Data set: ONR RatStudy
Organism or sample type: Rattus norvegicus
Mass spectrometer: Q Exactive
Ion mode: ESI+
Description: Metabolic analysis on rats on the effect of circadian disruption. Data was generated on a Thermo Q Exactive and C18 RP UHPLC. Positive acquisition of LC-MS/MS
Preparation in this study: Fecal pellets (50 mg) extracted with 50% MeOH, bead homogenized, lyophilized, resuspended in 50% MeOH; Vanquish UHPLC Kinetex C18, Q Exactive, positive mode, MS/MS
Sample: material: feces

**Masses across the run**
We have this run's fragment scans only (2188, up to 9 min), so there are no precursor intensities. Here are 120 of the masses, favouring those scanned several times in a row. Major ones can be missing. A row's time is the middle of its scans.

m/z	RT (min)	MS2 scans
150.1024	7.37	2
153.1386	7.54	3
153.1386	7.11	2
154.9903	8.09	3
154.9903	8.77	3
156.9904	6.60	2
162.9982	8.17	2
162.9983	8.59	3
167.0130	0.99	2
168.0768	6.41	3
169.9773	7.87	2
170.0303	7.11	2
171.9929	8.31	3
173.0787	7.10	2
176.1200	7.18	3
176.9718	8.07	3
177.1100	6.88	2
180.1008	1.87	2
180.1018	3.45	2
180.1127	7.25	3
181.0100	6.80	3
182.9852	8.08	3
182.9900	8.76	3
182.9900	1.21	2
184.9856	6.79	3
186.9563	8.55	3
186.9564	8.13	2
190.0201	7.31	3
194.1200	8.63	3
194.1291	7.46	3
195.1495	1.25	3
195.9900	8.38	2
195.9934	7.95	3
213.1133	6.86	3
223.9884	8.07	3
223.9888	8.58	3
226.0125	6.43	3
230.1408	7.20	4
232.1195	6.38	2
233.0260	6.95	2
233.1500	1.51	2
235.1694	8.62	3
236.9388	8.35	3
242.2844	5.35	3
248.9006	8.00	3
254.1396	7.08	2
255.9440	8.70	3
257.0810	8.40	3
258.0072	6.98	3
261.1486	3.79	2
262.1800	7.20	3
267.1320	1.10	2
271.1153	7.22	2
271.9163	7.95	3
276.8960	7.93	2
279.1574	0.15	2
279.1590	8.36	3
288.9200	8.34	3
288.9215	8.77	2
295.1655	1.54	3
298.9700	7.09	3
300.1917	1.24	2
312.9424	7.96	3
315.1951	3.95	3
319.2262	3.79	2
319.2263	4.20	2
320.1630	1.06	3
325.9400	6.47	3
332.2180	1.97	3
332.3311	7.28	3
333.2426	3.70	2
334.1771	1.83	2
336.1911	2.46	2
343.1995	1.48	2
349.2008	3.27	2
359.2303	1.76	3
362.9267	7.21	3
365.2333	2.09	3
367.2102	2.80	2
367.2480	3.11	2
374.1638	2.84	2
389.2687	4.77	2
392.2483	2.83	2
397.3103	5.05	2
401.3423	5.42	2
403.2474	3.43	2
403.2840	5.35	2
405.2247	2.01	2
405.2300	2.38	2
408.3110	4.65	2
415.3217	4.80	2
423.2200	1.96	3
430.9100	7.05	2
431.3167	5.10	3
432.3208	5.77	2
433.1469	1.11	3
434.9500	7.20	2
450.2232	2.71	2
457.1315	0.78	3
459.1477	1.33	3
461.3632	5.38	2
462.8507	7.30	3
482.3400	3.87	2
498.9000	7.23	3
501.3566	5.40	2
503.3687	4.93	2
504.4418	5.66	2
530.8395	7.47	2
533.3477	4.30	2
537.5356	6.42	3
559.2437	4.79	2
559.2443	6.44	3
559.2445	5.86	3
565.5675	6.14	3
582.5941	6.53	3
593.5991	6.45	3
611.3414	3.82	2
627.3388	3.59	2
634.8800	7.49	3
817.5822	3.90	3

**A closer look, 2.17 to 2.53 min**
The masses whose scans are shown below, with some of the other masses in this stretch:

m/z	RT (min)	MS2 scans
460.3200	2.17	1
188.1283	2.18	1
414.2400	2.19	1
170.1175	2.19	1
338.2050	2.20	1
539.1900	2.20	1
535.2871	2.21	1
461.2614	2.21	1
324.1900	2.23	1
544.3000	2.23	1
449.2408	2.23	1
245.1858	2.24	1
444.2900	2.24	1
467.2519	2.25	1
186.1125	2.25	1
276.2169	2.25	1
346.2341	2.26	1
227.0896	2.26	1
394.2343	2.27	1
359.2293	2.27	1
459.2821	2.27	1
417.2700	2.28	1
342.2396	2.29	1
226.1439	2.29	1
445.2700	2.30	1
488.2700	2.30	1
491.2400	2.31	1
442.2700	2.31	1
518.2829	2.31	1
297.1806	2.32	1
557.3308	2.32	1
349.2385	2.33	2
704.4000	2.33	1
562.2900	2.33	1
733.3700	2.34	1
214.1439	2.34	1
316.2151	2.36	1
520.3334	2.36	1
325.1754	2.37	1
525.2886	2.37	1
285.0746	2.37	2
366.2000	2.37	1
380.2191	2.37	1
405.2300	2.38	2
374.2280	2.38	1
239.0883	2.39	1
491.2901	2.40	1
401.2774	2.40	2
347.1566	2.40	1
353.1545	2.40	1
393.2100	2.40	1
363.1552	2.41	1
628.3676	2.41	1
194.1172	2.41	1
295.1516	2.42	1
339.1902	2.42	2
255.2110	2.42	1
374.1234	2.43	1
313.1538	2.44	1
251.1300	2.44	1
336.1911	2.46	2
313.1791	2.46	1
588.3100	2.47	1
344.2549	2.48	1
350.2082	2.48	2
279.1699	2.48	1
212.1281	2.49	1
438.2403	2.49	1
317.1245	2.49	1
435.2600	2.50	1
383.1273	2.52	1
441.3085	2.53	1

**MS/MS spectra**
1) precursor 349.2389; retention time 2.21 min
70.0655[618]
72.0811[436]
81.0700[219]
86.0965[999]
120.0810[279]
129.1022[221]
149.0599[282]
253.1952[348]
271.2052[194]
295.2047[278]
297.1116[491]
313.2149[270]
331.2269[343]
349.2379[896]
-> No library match. No formula scored well. Small ions: 120.0810 C8H10N+, 86.0965 C5H12N+, 81.0700 C6H9+, 72.0811 C4H10N+, 70.0655 C4H8N+.

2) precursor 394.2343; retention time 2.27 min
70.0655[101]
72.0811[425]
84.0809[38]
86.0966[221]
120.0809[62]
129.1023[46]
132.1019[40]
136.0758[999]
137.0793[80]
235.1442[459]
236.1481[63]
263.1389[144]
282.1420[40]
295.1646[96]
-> C20H32N3O5+; most likely C20H31N3O5 as [M+H]+. No structure assigned.
Fragment ions: 70.0655 C4H8N+ | 72.0811 C4H10N+ | 86.0966 C5H12N+ | 120.0809 C8H10N+ | 129.1023 C6H13N2O+ | 132.1019 C6H14NO2+ | 136.0758 C8H10NO+ | 235.1442 C13H19N2O2+ | 263.1389 C14H19N2O3+ | 295.1646 C15H23N2O4+ (loss of C5H9NO)
Candidates for C20H31N3O5 [M+H]+, with the chance of each: 0.07 Tyr-Val-Leu, CC(C)CC(NC(=O)C(NC(=O)C(N)Cc1ccc(O)cc1)C(C)C)C(=O)O | 0.03 Val-Tyr-Ile, CCC(C)C(NC(=O)C(Cc1ccc(O)cc1)NC(=O)C(N)C(C)C)C(=O)O | 0.90 something else

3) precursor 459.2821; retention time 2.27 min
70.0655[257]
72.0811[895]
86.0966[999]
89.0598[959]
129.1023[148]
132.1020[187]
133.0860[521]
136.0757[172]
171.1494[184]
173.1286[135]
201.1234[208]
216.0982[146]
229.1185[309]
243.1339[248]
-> C21H39N4O7+; most likely C21H38N4O7 as [M+H]+. No structure assigned.
Fragment ions: 70.0655 C4H8N+ | 72.0811 C4H10N+ | 86.0966 C5H12N+ | 89.0598 C4H9O2+ | 129.1023 C6H13N2O+ | 132.1020 C6H14NO2+ | 133.0860 C6H13O3+ | 136.0757 C8H10NO+ | 171.1494 C9H19N2O+ | 173.1286 C8H17N2O2+ | 201.1234 C9H17N2O3+ | 216.0982 C8H14N3O4+ | 229.1185 C10H17N2O4+ | 243.1339 C11H19N2O4+

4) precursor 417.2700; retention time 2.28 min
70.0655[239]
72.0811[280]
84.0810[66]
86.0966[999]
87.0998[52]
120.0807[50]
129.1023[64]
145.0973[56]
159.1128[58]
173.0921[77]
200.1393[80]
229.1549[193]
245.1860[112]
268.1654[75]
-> C19H37N4O6+; most likely C19H36N4O6 as [M+H]+. No structure assigned. Likely class: Polypeptides.
Fragment ions: 70.0655 C4H8N+ | 72.0811 C4H10N+ | 84.0810 C5H10N+ | 86.0966 C5H12N+ | 120.0807 C8H10N+ | 129.1023 C6H13N2O+ | 145.0973 C6H13N2O2+ | 159.1128 C7H15N2O2+ | 173.0921 C7H13N2O3+ | 200.1393 C9H18N3O2+ | 229.1549 C11H21N2O3+ | 245.1860 C12H25N2O3+ | 268.1654 C13H22N3O3+
Candidates for C19H36N4O6 [M+H]+, with the chance of each: 0.07 CCC(C)C(NC(=O)C(CC(C)C)NC(=O)C(NC(=O)C(C)N)C(C)O)C(=O)O (in silico) | 0.04 CCC(C)C(NC(=O)C(NC(=O)C(C)N)C(C)O)C(=O)NC(CC(C)C)C(=O)O (in silico) | 0.03 CCC(C)C(NC(=O)C(NC(=O)C(NC(=O)C(C)N)C(C)O)C(C)CC)C(=O)O (in silico) | 0.86 something else

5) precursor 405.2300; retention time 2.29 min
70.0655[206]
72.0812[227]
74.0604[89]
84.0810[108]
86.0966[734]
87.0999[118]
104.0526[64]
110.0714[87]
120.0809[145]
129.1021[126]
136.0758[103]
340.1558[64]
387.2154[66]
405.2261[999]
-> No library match. No formula scored well. Small ions: 120.0809 C8H10N+, 86.0966 C5H12N+, 84.0810 C5H10N+, 74.0604 C3H8NO+, 72.0812 C4H10N+, 70.0655 C4H8N+.

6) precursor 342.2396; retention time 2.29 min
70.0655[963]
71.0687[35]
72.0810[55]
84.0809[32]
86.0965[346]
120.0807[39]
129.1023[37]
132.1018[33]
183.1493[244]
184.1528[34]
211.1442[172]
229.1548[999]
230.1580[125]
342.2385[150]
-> [M+H]+ of diprotin A (C17H31N3O4); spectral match. C1CC(C(=O)NC(C(=O)O)C(C)CC)N(C(=O)C(N)C(C)CC)C1 Isomers are not excluded.
Fragment ions: 70.0655 C4H8N+ | 72.0810 C4H10N+ | 84.0809 C5H10N+ | 86.0965 C5H12N+ | 129.1023 C6H13N2O+ | 132.1018 C6H14NO2+ | 183.1493 C10H19N2O+ | 211.1442 C11H19N2O2+ | 229.1548 C11H21N2O3+ | 342.2385 precursor

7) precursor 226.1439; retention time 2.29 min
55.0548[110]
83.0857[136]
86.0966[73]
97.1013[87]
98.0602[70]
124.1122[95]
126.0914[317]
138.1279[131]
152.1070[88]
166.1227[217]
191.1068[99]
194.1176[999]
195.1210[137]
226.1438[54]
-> Composition C12H20NO3+; not identified further.
Fragment ions: 55.0548 C4H7+ | 83.0857 C6H11+ | 86.0966 C5H12N+ | 97.1013 C7H13+ | 98.0602 C5H8NO+ | 124.1122 C8H14N+ | 126.0914 C7H12NO+ | 138.1279 C9H16N+ (loss of C3H4O3) | 152.1070 C9H14NO+ (loss of C3H6O2) | 166.1227 C10H16NO+ (loss of C2H4O2) | 191.1068 C12H15O2+ (loss of H2O + NH3) | 194.1176 C11H16NO2+ (loss of CH4O) | 226.1438 precursor

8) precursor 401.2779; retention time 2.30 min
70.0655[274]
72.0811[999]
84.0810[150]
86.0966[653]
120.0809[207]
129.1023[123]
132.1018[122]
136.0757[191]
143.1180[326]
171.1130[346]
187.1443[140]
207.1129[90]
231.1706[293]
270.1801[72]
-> [M+H]+ of C19H36N4O5; a weak lead is CCC(C)C(NC(=O)C(NC(=O)C(C)NC(=O)C(N)C(C)C)C(C)C)C(=O)O or something close to it.
Fragment ions: 70.0655 C4H8N+ | 72.0811 C4H10N+ | 84.0810 C5H10N+ | 86.0966 C5H12N+ | 120.0809 C8H10N+ | 129.1023 C6H13N2O+ | 132.1018 C6H14NO2+ | 136.0757 C8H10NO+ | 143.1180 C7H15N2O+ | 171.1130 C8H15N2O2+ | 187.1443 C9H19N2O2+ | 207.1129 C11H15N2O2+ | 231.1706 C11H23N2O3+ | 270.1801 C13H24N3O3+

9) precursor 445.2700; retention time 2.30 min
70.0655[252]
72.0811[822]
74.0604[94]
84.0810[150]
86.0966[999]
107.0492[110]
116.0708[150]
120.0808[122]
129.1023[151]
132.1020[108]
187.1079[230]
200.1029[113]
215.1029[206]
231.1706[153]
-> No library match. Candidate ion formulas, none certain: C25H37N2O5+, score 0.38. Small ions: 120.0808 C8H10N+, 116.0708 C5H10NO2+, 86.0966 C5H12N+, 84.0810 C5H10N+, 74.0604 C3H8NO+, 72.0811 C4H10N+, 70.0655 C4H8N+.

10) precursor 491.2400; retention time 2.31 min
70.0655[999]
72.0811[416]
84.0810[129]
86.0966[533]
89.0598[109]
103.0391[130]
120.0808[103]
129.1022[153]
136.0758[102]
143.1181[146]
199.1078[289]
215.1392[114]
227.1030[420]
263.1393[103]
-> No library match. No formula scored well. Small ions: 143.1181 C7H15N2O+, 120.0808 C8H10N+, 103.0391 C4H7O3+, 89.0598 C4H9O2+, 86.0966 C5H12N+, 84.0810 C5H10N+, 72.0811 C4H10N+, 70.0655 C4H8N+.

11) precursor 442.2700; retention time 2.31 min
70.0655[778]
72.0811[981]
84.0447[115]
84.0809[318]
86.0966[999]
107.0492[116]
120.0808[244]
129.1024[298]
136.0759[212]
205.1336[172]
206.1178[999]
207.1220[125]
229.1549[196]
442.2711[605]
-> C25H36N3O4+; most likely C25H35N3O4 as [M+H]+. No structure assigned. Likely class: Phenols.
Fragment ions: 70.0655 C4H8N+ | 72.0811 C4H10N+ | 84.0447 C4H6NO+ | 84.0809 C5H10N+ | 86.0966 C5H12N+ | 107.0492 C7H7O+ | 120.0808 C8H10N+ | 129.1024 C6H13N2O+ | 136.0759 C8H10NO+ | 205.1336 C12H17N2O+ | 206.1178 C12H16NO2+ | 229.1549 C11H21N2O3+ | 442.2711 precursor
Candidates for C25H35N3O4 [M+H]+, with the chance of each: 0.09 NCCCCN(CCCNC(=O)CCc1ccc(O)cc1)C(=O)CCc1ccc(O)cc1 (in silico) | 0.05 O=C(CCc1ccc(O)cc1)NCCCCNCCCNC(=O)CCc1ccc(O)cc1 (in silico) | 0.86 something else

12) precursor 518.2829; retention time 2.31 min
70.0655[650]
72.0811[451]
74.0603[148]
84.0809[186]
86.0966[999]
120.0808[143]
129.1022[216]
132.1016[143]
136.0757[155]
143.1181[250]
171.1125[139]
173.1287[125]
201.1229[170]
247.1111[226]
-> C22H40N5O9+; most likely C22H39N5O9 as [M+H]+. No structure assigned. This scan alone may not settle the call.
Fragment ions: 70.0655 C4H8N+ | 72.0811 C4H10N+ | 74.0603 C3H8NO+ | 84.0809 C5H10N+ | 86.0966 C5H12N+ | 120.0808 C8H10N+ | 129.1022 C6H13N2O+ | 132.1016 C6H14NO2+ | 136.0757 C8H10NO+ | 143.1181 C7H15N2O+ | 171.1125 C8H15N2O2+ | 173.1287 C8H17N2O2+ | 201.1229 C9H17N2O3+ | 247.1111 C18H15O+

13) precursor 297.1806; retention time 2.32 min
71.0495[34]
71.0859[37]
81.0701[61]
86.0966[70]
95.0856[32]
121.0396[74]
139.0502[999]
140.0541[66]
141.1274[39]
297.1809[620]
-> Best ion formula, uncertain: C15H25N2O4+. This ion alone may not settle the call.
Fragment ions: 81.0701 C6H9+ | 86.0966 C5H12N+ | 121.0396 C6H5N2O+ | 139.0502 C6H7N2O2+ | 297.1809 precursor

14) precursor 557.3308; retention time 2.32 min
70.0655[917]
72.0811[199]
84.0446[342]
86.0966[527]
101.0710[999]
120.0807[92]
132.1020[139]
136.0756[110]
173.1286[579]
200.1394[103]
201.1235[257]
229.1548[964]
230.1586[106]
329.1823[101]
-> C25H45N6O8+; most likely C25H44N6O8 as [M+H]+. No structure assigned.
Fragment ions: 70.0655 C4H8N+ | 72.0811 C4H10N+ | 84.0446 C4H6NO+ | 86.0966 C5H12N+ | 101.0710 C4H9N2O+ | 120.0807 C8H10N+ | 132.1020 C6H14NO2+ | 136.0756 C8H10NO+ | 173.1286 C8H17N2O2+ | 200.1394 C9H18N3O2+ | 201.1235 C9H17N2O3+ | 229.1548 C11H21N2O3+ | 329.1823 C14H25N4O5+

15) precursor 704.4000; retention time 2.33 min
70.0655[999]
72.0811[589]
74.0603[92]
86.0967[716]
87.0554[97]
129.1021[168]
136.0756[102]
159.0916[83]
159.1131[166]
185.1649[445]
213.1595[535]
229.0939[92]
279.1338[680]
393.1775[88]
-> Best ion formula, uncertain: C34H54N7O9+. This spectrum alone may not be enough to confirm it.
Fragment ions: 70.0655 C4H8N+ | 72.0811 C4H10N+ | 74.0603 C3H8NO+ | 86.0967 C5H12N+ | 87.0554 C3H7N2O+ | 129.1021 C6H13N2O+ | 136.0756 C8H10NO+ | 159.0916 C10H11N2+ | 159.1131 C7H15N2O2+ | 185.1649 C10H21N2O+ | 213.1595 C11H21N2O2+ | 229.0939 C8H13N4O4+ | 279.1338 C14H19N2O4+ | 393.1775 C18H25N4O6+
Candidates for C34H53N7O9 [M+H]+, with the chance of each: 0.35 CC(C)CC(N)C(=O)N1CCCC1C(=O)NC(Cc1ccccc1)C(=O)NC(CO)C(=O)NC(CCC(N)=O)C(=O)NC(CC(C)C)C(=O)O | 0.65 something else

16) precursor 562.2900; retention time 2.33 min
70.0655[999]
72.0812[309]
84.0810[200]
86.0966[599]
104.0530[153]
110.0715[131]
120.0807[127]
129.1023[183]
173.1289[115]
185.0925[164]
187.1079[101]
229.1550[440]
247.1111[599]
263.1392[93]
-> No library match. No formula scored well. Small ions: 120.0807 C8H10N+, 86.0966 C5H12N+, 84.0810 C5H10N+, 72.0812 C4H10N+, 70.0655 C4H8N+.

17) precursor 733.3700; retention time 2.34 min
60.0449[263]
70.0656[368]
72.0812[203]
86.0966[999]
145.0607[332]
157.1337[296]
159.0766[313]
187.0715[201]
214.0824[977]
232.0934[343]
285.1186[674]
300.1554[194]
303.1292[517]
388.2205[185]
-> C30H53N8O13+; most likely C30H52N8O13 as [M+H]+. No structure assigned.
Fragment ions: 60.0449 C2H6NO+ | 70.0656 C4H8N+ | 72.0812 C4H10N+ | 86.0966 C5H12N+ | 145.0607 C5H9N2O3+ | 157.1337 C8H17N2O+ | 159.0766 C6H11N2O3+ | 187.0715 C7H11N2O4+ | 214.0824 C8H12N3O4+ | 388.2205 C16H30N5O6+

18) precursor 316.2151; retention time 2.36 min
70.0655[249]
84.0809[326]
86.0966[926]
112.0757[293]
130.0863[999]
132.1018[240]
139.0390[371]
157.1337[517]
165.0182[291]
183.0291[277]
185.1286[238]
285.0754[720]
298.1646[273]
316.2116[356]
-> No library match. No formula scored well. Small ions: 86.0966 C5H12N+, 84.0809 C5H10N+, 70.0655 C4H8N+.

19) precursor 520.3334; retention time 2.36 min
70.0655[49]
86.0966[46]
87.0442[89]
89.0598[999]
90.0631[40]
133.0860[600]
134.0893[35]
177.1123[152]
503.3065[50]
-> Neutral formula C22H46O12 ([M+NH4]+); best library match undecaethylene glycol, SMILES OCCOCCOCCOCCOCCOCCOCCOCCOCCOCCOCCO. Isomers are not excluded.
Fragment ions: 87.0442 C4H7O2+ | 89.0598 C4H9O2+ from *CCOCCO | 133.0860 C6H13O3+ from *CCOCCOCCO | 177.1123 C8H17O4+ from *CCOCCOCCOCCO | 503.3065 C22H47O12+ (loss of NH3)

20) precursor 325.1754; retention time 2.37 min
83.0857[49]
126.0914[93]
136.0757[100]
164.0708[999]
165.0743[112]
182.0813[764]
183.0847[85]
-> Best ion formula, uncertain: C16H25N2O5+. This spectrum alone may not be enough to confirm it.
Fragment ions: 83.0857 C6H11+ | 126.0914 C7H12NO+ | 136.0757 C8H10NO+ | 164.0708 C9H10NO2+ | 182.0813 C9H12NO3+

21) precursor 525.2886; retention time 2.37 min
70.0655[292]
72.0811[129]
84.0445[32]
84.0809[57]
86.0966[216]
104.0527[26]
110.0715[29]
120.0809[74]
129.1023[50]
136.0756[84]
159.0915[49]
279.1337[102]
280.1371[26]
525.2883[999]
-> Appears at about the same time as scan 19, and together they fit one molecule, C22H46O12, as [M+NH4]+ there and [M+Na]+ here. Without that clue: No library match. No formula scored well. Small ions: 159.0915 C10H11N2+, 120.0809 C8H10N+, 86.0966 C5H12N+, 84.0809 C5H10N+, 84.0445 C4H6NO+, 72.0811 C4H10N+, 70.0655 C4H8N+.

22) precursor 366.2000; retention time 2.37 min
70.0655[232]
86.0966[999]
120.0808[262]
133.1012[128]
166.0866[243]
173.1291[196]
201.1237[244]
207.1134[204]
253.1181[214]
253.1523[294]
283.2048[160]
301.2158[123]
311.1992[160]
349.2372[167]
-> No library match. No formula scored well. Small ions: 133.1012 C10H13+, 120.0808 C8H10N+, 86.0966 C5H12N+, 70.0655 C4H8N+.

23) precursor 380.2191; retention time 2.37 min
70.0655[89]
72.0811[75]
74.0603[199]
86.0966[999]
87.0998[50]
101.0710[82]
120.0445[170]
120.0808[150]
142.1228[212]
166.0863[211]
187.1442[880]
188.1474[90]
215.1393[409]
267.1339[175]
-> [M+H]+ of C19H29N3O5; a weak lead is Thr-Ile-Phe, CCC(C)C(NC(=O)C(N)C(C)O)C(=O)NC(Cc1ccccc1)C(=O)O or something close to it. Likely class: Polypeptides.
Fragment ions: 70.0655 C4H8N+ | 72.0811 C4H10N+ | 74.0603 C3H8NO+ | 86.0966 C5H12N+ | 101.0710 C4H9N2O+ | 120.0445 C7H6NO+ | 120.0808 C8H10N+ | 142.1228 C8H16NO+ | 166.0863 C9H12NO2+ | 187.1442 C9H19N2O2+ | 215.1393 C10H19N2O3+ | 267.1339 C13H19N2O4+

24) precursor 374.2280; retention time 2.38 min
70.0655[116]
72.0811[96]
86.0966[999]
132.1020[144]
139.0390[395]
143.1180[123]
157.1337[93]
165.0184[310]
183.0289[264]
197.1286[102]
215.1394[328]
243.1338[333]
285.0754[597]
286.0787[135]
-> Best ion formula, uncertain: C17H32N3O6+.
Fragment ions: 70.0655 C4H8N+ | 72.0811 C4H10N+ | 86.0966 C5H12N+ | 132.1020 C6H14NO2+ | 139.0390 C7H7O3+ | 143.1180 C7H15N2O+ | 157.1337 C8H17N2O+ | 165.0184 C8H5O4+ | 183.0289 C8H7O5+ | 197.1286 C10H17N2O2+ | 215.1394 C10H19N2O3+ | 243.1338 C11H19N2O4+
Candidates for C17H31N3O6 [M+H]+, with the chance of each: 0.14 Leu-Glu-Ile, CCC(C)C(NC(=O)C(CCC(=O)O)NC(=O)C(N)CC(C)C)C(=O)O | 0.09 Ile-Glu-Ile, CCC(C)C(N)C(=O)NC(CCC(=O)O)C(=O)NC(C(=O)O)C(C)CC | 0.08 Leu-Glu-Leu, CC(C)CC(N)C(=O)NC(CCC(=O)O)C(=O)NC(CC(C)C)C(=O)O | 0.05 Ile-Glu-Leu, CCC(C)C(N)C(=O)NC(CCC(=O)O)C(=O)NC(CC(C)C)C(=O)O | 0.64 something else

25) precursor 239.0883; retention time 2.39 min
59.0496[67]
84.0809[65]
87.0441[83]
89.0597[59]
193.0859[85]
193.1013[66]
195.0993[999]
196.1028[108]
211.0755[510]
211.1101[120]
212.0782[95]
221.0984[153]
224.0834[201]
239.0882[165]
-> C10H16NaO5+; most likely C10H16O5 as [M+Na]+. No structure assigned.

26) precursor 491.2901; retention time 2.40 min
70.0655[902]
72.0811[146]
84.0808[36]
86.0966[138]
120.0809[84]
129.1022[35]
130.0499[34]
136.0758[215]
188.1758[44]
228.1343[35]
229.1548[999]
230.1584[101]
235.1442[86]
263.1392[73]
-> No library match. No formula scored well. Small ions: 120.0809 C8H10N+, 86.0966 C5H12N+, 72.0811 C4H10N+, 70.0655 C4H8N+.

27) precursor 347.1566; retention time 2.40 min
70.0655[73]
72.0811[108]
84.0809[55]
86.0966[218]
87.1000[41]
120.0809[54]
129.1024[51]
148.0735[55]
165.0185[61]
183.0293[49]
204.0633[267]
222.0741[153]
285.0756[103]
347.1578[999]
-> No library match. No formula scored well. Small ions: 120.0809 C8H10N+, 86.0966 C5H12N+, 84.0809 C5H10N+, 72.0811 C4H10N+, 70.0655 C4H8N+.

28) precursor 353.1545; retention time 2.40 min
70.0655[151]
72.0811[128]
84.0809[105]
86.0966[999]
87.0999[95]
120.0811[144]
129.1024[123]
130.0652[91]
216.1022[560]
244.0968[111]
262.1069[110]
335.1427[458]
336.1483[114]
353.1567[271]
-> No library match. Candidate ion formulas, none certain: C17H25N2O4S+, score 0.12. Small ions: 130.0652 C9H8N+, 120.0811 C8H10N+, 86.0966 C5H12N+, 84.0809 C5H10N+, 72.0811 C4H10N+, 70.0655 C4H8N+.

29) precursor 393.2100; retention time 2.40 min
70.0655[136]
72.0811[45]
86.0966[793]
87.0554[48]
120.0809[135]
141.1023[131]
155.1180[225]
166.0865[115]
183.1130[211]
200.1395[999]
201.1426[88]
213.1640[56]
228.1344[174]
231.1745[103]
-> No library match. No formula scored well. Small ions: 120.0809 C8H10N+, 86.0966 C5H12N+, 70.0655 C4H8N+.

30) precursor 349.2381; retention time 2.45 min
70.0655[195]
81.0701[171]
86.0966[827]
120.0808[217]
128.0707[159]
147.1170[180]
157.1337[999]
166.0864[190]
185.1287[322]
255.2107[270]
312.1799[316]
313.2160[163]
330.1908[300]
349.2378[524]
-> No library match. No formula scored well. Precursor loses 2 H2O to 313.2160. Small ions: 147.1170 C11H15+, 120.0808 C8H10N+, 86.0966 C5H12N+, 81.0701 C6H9+, 70.0655 C4H8N+.

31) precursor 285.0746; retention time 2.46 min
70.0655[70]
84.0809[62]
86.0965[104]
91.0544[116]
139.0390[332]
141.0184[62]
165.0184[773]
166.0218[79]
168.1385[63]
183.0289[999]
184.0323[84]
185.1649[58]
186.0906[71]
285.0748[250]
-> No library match. No formula scored well. Small ions: 91.0544 C7H7+, 86.0965 C5H12N+, 84.0809 C5H10N+, 70.0655 C4H8N+.

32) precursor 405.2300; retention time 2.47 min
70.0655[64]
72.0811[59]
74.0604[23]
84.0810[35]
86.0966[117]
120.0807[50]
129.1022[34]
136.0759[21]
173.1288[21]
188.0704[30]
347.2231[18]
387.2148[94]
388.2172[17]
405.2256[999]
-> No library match. No formula scored well. Small ions: 120.0807 C8H10N+, 86.0966 C5H12N+, 84.0810 C5H10N+, 74.0604 C3H8NO+, 72.0811 C4H10N+, 70.0655 C4H8N+.

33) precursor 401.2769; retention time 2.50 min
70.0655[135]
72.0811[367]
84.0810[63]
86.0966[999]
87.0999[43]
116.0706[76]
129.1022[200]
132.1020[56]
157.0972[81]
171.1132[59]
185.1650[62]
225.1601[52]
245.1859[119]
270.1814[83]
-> C19H37N4O5+; most likely C19H36N4O5 as [M+H]+. No structure assigned. Likely class: Polypeptides.
Fragment ions: 70.0655 C4H8N+ | 72.0811 C4H10N+ | 84.0810 C5H10N+ | 86.0966 C5H12N+ | 116.0706 C5H10NO2+ | 129.1022 C6H13N2O+ | 132.1020 C6H14NO2+ | 157.0972 C7H13N2O2+ | 171.1132 C8H15N2O2+ | 185.1650 C10H21N2O+ | 225.1601 C12H21N2O2+ | 245.1859 C12H25N2O3+ | 270.1814 C13H24N3O3+

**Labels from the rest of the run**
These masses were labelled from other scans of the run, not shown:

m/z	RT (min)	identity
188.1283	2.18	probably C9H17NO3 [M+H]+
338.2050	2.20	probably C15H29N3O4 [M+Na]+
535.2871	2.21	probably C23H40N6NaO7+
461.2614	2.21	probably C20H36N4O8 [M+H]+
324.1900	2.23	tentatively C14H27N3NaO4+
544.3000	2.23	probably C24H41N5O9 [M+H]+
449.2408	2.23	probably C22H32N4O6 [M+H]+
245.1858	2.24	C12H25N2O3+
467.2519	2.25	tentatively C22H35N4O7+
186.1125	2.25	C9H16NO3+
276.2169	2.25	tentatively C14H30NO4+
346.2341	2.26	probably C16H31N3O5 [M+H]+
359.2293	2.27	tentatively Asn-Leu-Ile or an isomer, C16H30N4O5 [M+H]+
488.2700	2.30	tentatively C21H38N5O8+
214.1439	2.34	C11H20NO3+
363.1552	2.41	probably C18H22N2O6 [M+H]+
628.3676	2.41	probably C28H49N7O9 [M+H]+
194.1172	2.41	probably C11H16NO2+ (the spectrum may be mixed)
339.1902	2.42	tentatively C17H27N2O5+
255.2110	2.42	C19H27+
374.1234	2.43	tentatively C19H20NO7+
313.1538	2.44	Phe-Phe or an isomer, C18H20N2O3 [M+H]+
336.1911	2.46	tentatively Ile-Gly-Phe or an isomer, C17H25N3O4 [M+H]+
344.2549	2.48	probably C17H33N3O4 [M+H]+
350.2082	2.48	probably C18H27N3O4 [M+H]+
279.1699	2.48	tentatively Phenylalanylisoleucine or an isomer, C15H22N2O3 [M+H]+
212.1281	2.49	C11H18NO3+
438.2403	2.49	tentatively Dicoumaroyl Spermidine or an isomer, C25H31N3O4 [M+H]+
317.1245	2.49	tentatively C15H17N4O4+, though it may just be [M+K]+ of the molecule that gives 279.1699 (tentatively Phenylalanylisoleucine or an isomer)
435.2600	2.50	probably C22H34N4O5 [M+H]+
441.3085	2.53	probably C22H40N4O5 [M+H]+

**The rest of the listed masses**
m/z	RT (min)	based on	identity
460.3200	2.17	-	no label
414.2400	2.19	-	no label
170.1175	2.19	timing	probably [M+H-H2O]+ of the molecule that gives 188.1283 (C9H17NO3)
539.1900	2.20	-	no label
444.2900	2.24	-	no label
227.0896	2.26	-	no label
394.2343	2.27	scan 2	probably C20H31N3O5 [M+H]+
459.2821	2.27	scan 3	probably C21H38N4O7 [M+H]+
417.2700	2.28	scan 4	probably C19H36N4O6 [M+H]+
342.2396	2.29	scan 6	putatively diprotin A or an isomer, C17H31N3O4 [M+H]+
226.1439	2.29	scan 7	C12H20NO3+
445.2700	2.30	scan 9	no label
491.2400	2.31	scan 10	no label
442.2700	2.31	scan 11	probably C25H35N3O4 [M+H]+
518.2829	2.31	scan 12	probably C22H39N5O9 [M+H]+
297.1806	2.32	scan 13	tentatively C15H25N2O4+
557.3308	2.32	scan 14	probably C25H44N6O8 [M+H]+
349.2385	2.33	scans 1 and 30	no label
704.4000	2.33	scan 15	tentatively C34H54N7O9+
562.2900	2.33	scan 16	no label
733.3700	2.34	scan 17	probably C30H52N8O13 [M+H]+
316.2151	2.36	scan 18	no label
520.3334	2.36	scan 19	putatively undecaethylene glycol, C22H46O12 [M+NH4]+, usually a lab contaminant
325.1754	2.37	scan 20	tentatively C16H25N2O5+
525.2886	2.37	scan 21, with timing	probably [M+Na]+ of the molecule that gives 520.3334 (putatively undecaethylene glycol), usually a lab contaminant
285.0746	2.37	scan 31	no label
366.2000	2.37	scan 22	no label
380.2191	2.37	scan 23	tentatively Thr-Ile-Phe or an isomer, C19H29N3O5 [M+H]+
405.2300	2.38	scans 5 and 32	no label
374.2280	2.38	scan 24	tentatively C17H32N3O6+
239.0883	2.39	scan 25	probably C10H16O5 [M+Na]+
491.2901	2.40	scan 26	no label
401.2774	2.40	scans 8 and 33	tentatively CCC(C)C(NC(=O)C(NC(=O)C(C)NC(=O)C(N)C(C)C)C(C)C)C(=O)O or an isomer, C19H36N4O5 [M+H]+
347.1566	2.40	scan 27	no label
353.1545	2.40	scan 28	no label
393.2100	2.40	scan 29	no label
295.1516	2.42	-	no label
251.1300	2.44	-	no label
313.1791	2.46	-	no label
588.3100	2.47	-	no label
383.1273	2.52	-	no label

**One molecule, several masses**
- At 2.18 min, 2 masses probably come from one molecule, C9H17NO3: 188.1283 [M+H]+ and 170.1175 [M+H-H2O]+.
- At 2.36 min, 2 masses probably come from one molecule, putatively undecaethylene glycol (C22H46O12), usually a lab contaminant: 520.3334 [M+NH4]+ and 525.2886 [M+Na]+.